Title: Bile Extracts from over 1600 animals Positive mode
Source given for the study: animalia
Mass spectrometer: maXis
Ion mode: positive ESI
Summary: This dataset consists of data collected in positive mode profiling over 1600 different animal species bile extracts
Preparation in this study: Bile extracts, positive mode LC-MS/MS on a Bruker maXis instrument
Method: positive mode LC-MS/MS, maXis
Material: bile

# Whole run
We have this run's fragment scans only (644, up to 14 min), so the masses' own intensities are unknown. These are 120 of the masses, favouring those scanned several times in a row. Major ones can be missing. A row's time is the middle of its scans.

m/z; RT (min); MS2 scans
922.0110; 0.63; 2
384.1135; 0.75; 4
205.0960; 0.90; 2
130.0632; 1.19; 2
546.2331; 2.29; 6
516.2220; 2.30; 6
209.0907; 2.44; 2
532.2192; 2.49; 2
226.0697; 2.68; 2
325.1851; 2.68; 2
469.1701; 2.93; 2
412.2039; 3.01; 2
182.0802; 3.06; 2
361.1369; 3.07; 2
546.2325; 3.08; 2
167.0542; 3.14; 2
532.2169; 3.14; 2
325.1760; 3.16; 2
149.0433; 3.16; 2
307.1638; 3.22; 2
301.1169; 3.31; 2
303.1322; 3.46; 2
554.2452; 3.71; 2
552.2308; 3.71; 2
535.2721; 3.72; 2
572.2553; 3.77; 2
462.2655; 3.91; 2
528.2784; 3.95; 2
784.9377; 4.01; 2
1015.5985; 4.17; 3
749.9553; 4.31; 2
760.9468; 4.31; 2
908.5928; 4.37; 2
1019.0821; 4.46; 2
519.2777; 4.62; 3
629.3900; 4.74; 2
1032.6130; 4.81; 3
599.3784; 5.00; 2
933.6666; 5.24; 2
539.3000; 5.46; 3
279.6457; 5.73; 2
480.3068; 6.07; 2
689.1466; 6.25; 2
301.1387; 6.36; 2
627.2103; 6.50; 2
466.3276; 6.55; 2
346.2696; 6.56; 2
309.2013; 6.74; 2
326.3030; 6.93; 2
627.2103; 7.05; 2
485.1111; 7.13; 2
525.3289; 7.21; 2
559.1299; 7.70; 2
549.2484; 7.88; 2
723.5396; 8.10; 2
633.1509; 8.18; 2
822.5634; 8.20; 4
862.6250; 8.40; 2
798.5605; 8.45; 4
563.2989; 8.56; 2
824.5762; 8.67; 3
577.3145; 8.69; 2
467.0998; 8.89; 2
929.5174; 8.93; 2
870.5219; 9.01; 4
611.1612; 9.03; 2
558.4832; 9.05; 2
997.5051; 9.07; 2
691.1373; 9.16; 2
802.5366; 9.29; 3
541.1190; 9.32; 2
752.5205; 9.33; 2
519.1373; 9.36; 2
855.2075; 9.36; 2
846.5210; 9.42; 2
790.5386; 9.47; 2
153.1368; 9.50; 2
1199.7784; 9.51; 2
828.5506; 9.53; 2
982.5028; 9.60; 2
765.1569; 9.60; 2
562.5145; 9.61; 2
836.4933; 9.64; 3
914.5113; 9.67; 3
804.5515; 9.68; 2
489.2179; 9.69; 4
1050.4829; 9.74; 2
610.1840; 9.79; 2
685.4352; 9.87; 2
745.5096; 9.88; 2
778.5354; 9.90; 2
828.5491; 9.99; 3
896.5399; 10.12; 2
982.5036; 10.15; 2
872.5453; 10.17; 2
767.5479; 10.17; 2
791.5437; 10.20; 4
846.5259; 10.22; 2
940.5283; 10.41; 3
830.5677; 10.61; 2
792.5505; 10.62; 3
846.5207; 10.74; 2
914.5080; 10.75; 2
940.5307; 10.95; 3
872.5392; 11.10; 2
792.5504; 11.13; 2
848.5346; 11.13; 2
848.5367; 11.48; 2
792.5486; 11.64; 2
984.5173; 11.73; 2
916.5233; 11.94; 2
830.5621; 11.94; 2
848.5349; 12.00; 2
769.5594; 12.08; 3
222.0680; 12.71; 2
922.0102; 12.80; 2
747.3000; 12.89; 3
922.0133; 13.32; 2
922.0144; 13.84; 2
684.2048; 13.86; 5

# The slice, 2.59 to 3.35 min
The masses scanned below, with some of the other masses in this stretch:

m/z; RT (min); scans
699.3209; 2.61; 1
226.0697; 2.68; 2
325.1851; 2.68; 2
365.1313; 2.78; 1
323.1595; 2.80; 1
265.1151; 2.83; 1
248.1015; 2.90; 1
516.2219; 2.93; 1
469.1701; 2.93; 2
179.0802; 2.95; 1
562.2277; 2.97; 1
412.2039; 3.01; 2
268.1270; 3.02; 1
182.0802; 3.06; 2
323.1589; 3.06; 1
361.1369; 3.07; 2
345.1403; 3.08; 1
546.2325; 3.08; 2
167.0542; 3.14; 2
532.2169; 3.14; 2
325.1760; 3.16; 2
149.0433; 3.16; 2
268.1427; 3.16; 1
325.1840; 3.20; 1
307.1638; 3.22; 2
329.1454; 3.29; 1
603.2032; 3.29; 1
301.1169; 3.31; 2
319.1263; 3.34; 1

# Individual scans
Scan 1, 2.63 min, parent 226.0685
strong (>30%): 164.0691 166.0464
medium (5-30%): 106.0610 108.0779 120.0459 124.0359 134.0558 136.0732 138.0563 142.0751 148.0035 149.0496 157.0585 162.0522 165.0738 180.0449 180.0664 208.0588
Ion formula probably C10H12NO5+. This scan alone may not settle the call.

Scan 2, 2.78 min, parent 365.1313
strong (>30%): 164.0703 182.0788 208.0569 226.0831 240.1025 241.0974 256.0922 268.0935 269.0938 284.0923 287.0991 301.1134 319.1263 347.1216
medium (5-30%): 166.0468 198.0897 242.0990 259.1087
Likely calcium adduct ion: CaC17H27NO3S+.

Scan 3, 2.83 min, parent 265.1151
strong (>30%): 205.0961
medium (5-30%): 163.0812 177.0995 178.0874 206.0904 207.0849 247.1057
Ion formula probably C13H17N2O4+. This scan alone may not settle the call.
Peak formulas, by exact mass:
  m/z 247.1057 C13H15N2O3+ (loss of H2O)
  m/z 205.0961 C11H13N2O2+ (loss of C2H4O2)
  m/z 177.0995 C10H13N2O+ (loss of C3H4O3)

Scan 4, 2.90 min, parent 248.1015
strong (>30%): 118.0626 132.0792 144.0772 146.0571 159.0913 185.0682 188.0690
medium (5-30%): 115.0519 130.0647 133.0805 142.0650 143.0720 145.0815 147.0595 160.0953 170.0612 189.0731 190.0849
Composition C12H14N3O3+; not identified further. Likely class: Carboxylic acids and derivatives.
Peak formulas, by exact mass:
  m/z 190.0849 C11H12NO2+ (loss of CH2N2O)
  m/z 188.0690 C11H10NO2+ (loss of CH4N2O)
  m/z 185.0682 C11H9N2O+ (loss of CH5NO2)
  m/z 159.0913 C10H11N2+ (loss of C2H3NO3)
  m/z 142.0650 C10H8N+ (loss of C2H6N2O3)
  m/z 132.0792 C9H10N+ (loss of C3H4N2O3)
  m/z 130.0647 C9H8N+ (loss of C3H6N2O3)

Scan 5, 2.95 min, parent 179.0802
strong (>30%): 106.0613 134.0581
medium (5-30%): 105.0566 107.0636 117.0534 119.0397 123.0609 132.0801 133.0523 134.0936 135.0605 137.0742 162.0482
Composition C9H11N2O2+; not identified further. This scan alone may not settle the call. Some main peaks are unassigned, so the spectrum may be mixed.

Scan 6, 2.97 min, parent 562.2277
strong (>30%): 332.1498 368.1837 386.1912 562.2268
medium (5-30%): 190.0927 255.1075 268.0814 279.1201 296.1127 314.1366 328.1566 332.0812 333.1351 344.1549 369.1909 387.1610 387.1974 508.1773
Formula candidates: C28H36NO11+, score 0.29. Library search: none.

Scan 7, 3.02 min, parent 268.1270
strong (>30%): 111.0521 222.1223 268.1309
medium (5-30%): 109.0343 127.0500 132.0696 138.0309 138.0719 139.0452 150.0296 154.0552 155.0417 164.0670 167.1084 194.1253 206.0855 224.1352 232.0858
Precursor loses CO2 to 224.1352, CH2O2 to 222.1223, C2H2O3 to 194.1253. No formula scored well. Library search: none.

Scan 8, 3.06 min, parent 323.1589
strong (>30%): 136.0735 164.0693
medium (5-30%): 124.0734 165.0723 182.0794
Ion formula probably C16H23N2O5+.
Peak formulas, by exact mass:
  m/z 182.0794 C9H12NO3+ (loss of C7H11NO2)
  m/z 164.0693 C9H10NO2+ (loss of C7H13NO3)
  m/z 136.0735 C8H10NO+ (loss of C8H13NO4)
  m/z 124.0734 C7H10NO+ (loss of C9H13NO4)

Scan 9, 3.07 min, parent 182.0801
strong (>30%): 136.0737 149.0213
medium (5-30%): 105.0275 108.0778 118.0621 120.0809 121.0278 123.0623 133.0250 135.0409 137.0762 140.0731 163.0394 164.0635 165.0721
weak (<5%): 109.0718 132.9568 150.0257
C9H12NO3+; most likely C9H11NO3 as [M+H]+. No structure assigned.

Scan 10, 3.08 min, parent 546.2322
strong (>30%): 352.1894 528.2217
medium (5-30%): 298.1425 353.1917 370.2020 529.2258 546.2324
C28H36NO10+; most likely C28H35NO10 as [M+H]+. No structure assigned. Likely class: Phenanthrenes and derivatives.
Peak formulas, by exact mass:
  m/z 546.2324 C28H36NO10+ precursor
  m/z 528.2217 C28H34NO9+ (loss of H2O)
  m/z 352.1894 C22H26NO3+ (loss of C6H10O7)
  m/z 298.1425 C18H20NO3+

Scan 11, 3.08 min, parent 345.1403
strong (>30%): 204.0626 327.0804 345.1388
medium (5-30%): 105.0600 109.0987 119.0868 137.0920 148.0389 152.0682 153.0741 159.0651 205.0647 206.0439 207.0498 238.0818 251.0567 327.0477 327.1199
Ion formula probably C16H22N2NaO5+. Another ion of the same compound would help confirm this.
Peak formulas, by exact mass:
  m/z 345.1388 C16H22N2NaO5+ precursor
  m/z 238.0818 C13H13NNaO2+ (loss of C3H9NO3)
  m/z 206.0439 C10H8NO4+ (loss of C6H14NNaO)
  m/z 159.0651 C7H11O4+ (loss of C9H11N2NaO)
  m/z 153.0741 C5H13O5+ (loss of C11H9N2Na)
  m/z 148.0389 C8H6NO2+ (loss of C8H16NNaO3)

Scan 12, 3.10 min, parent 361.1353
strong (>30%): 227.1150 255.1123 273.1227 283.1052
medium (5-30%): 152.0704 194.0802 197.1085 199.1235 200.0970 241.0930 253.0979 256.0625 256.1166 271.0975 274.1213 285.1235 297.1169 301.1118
C18H21N2O6+; most likely C18H20N2O6 as [M+H]+. No structure assigned. This scan alone may not settle the call.
Peak formulas, by exact mass:
  m/z 285.1235 C16H17N2O3+ (loss of C2H4O3)
  m/z 283.1052 C16H15N2O3+ (loss of C2H6O3)
  m/z 273.1227 C15H17N2O3+ (loss of C3H4O3)
  m/z 256.1166 C12H18NO5+ (loss of C6H3NO)
  m/z 255.1123 C15H15N2O2+ (loss of C3H6O4)
  m/z 227.1150 C14H15N2O+ (loss of C4H6O5)
  m/z 194.0802 C10H12NO3+ (loss of C8H9NO3)
  m/z 152.0704 C8H10NO2+

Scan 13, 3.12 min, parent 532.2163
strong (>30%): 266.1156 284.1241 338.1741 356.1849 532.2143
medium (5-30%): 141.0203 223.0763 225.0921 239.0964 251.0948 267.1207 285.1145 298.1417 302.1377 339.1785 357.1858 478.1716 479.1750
Ion formula probably C27H34NO10+.
Peak formulas, by exact mass:
  m/z 532.2143 C27H34NO10+ precursor
  m/z 356.1849 C21H26NO4+ (loss of C6H8O6)
  m/z 339.1785 C18H27O6+ (loss of C9H7NO4)
  m/z 338.1741 C21H24NO3+ (loss of C6H10O7)
  m/z 302.1377 C17H20NO4+
  m/z 298.1417 C18H20NO3+
  m/z 285.1145 C10H21O9+
  m/z 284.1241 C17H18NO3+
  m/z 266.1156 C17H16NO2+

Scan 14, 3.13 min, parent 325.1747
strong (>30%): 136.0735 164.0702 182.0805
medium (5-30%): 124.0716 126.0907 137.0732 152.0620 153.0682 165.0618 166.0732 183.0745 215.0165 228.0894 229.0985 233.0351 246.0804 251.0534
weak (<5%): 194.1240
Ion formula probably C16H25N2O5+. This spectrum alone may not be enough to confirm it.
Peak formulas, by exact mass:
  m/z 183.0745 C8H11N2O3+ (loss of C8H14O2)
  m/z 182.0805 C9H12NO3+ (loss of C7H13NO2)
  m/z 164.0702 C9H10NO2+ (loss of C7H15NO3)
  m/z 153.0682 C12H9+
  m/z 136.0735 C8H10NO+ (loss of C8H15NO4)
  m/z 126.0907 C7H12NO+ (loss of C9H13NO4)

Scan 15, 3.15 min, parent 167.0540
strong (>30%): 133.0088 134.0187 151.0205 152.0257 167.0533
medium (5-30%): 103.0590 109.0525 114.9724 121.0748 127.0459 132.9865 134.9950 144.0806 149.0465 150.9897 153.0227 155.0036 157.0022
Ion formula probably C5H11O6+. This scan alone may not settle the call. Some main peaks are unassigned, so the spectrum may be mixed.

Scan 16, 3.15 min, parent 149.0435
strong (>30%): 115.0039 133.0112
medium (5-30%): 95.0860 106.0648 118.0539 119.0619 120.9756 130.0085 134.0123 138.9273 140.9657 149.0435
Ion formula probably C5H9O5+. Another ion of the same compound would help confirm this.

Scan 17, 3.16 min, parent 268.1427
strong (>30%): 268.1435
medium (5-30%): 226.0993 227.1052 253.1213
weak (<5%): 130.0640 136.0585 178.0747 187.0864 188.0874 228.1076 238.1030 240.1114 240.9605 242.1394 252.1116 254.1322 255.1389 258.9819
Ion formula probably C16H18N3O+.

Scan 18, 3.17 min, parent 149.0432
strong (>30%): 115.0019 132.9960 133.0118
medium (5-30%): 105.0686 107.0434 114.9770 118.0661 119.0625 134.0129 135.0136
Ion formula probably C5H9O5+. Another ion of the same compound would help confirm this. Some main peaks are unassigned, so the spectrum may be mixed.

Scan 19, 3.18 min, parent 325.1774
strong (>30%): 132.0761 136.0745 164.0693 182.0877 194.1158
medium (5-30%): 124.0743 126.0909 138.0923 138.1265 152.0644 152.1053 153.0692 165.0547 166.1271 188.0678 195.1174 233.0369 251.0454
Low-mass fragments fit 138.1265 C9H16N+. No formula scored well. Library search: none.

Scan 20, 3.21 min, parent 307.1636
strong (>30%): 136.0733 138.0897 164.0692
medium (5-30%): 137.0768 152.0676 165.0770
Ion formula probably C16H23N2O4+. Another ion of the same compound would help confirm this.
Peak formulas, by exact mass:
  m/z 164.0692 C9H10NO2+ (loss of C7H13NO2)
  m/z 138.0897 C8H12NO+ (loss of C8H11NO3)
  m/z 136.0733 C8H10NO+ (loss of C8H13NO3)

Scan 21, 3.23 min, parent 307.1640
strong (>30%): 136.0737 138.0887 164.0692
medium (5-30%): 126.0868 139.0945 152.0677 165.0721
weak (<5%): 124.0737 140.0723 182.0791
Ion formula probably C16H23N2O4+. Another ion of the same compound would help confirm this.
Peak formulas, by exact mass:
  m/z 182.0791 C9H12NO3+ (loss of C7H11NO)
  m/z 164.0692 C9H10NO2+ (loss of C7H13NO2)
  m/z 136.0737 C8H10NO+ (loss of C8H13NO3)
  m/z 124.0737 C7H10NO+ (loss of C9H13NO3)

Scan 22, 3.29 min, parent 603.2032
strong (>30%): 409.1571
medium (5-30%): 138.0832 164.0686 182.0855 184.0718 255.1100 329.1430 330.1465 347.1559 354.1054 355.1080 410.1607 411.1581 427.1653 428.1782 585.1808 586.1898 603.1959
Ion formula probably C28H36NaO13+.
Peak formulas, by exact mass:
  m/z 603.1959 C28H36NaO13+ precursor
  m/z 409.1571 C22H26NaO6+ (loss of C6H10O7)
  m/z 329.1430 C12H25O10+

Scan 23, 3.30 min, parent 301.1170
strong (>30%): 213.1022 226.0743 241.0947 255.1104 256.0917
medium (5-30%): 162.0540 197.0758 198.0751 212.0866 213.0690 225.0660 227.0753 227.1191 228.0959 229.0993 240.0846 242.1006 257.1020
C16H17N2O4+; most likely C16H16N2O4 as [M+H]+. No structure assigned. This scan alone may not settle the call.
Peak formulas, by exact mass:
  m/z 255.1104 C15H15N2O2+ (loss of CH2O2)
  m/z 241.0947 C14H13N2O2+ (loss of C2H4O2)
  m/z 225.0660 C13H9N2O2+ (loss of C3H8O2)
  m/z 213.1022 C13H13N2O+ (loss of C3H4O3)
  m/z 198.0751 C9H12NO4+ (loss of C7H5N)
  m/z 162.0540 C9H8NO2+ (loss of C7H9NO2)

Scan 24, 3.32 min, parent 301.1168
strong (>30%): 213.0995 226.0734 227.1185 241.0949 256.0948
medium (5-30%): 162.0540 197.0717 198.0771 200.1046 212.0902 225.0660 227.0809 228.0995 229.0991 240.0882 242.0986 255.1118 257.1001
C16H17N2O4+; most likely C16H16N2O4 as [M+H]+. No structure assigned.
Peak formulas, by exact mass:
  m/z 256.0948 C15H14NO3+ (loss of CH3NO)
  m/z 255.1118 C15H15N2O2+ (loss of CH2O2)
  m/z 241.0949 C14H13N2O2+ (loss of C2H4O2)
  m/z 228.0995 C14H14NO2+ (loss of C2H3NO2)
  m/z 227.0809 C13H11N2O2+ (loss of C3H6O2)
  m/z 225.0660 C13H9N2O2+ (loss of C3H8O2)
  m/z 213.0995 C13H13N2O+ (loss of C3H4O3)
  m/z 212.0902 C10H14NO4+ (loss of C6H3N)
  m/z 200.1046 C13H14NO+ (loss of C3H3NO3)
  m/z 162.0540 C9H8NO2+ (loss of C7H9NO2)

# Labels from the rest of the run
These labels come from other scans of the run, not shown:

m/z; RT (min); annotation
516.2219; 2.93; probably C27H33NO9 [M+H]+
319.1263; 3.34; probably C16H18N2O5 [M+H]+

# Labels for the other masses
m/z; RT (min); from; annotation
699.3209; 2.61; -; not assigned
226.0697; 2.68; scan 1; tentatively C10H12NO5+
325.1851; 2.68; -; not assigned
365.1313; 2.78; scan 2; probably a calcium adduct ion
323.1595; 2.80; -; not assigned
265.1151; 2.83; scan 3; tentatively C13H17N2O4+
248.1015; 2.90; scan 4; C12H14N3O3+
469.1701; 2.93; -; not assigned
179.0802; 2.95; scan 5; probably C9H11N2O2+ (the spectrum may be mixed)
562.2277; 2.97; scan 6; not assigned
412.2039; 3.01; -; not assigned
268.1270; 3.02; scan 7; not assigned
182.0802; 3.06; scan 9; probably C9H11NO3 [M+H]+
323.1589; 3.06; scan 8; tentatively C16H23N2O5+
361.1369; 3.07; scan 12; probably C18H20N2O6 [M+H]+
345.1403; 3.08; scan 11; tentatively C16H22N2NaO5+
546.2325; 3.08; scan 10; probably C28H35NO10 [M+H]+
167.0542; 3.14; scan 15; tentatively C5H11O6+ (the spectrum may be mixed)
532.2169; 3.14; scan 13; tentatively C27H34NO10+
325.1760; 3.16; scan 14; tentatively C16H25N2O5+
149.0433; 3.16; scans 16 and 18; tentatively C5H9O5+
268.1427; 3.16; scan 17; tentatively C16H18N3O+
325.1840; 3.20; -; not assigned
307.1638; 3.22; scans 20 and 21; tentatively C16H23N2O4+
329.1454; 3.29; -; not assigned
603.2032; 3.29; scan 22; tentatively C28H36NaO13+
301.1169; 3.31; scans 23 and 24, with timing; probably [M+H-H2O]+ of the molecule that gives 319.1263 (C16H18N2O5)

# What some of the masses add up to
- At 3.34 min, 2 masses probably come from one molecule, C16H18N2O5: 319.1263 [M+H]+ and 301.1169 [M+H-H2O]+.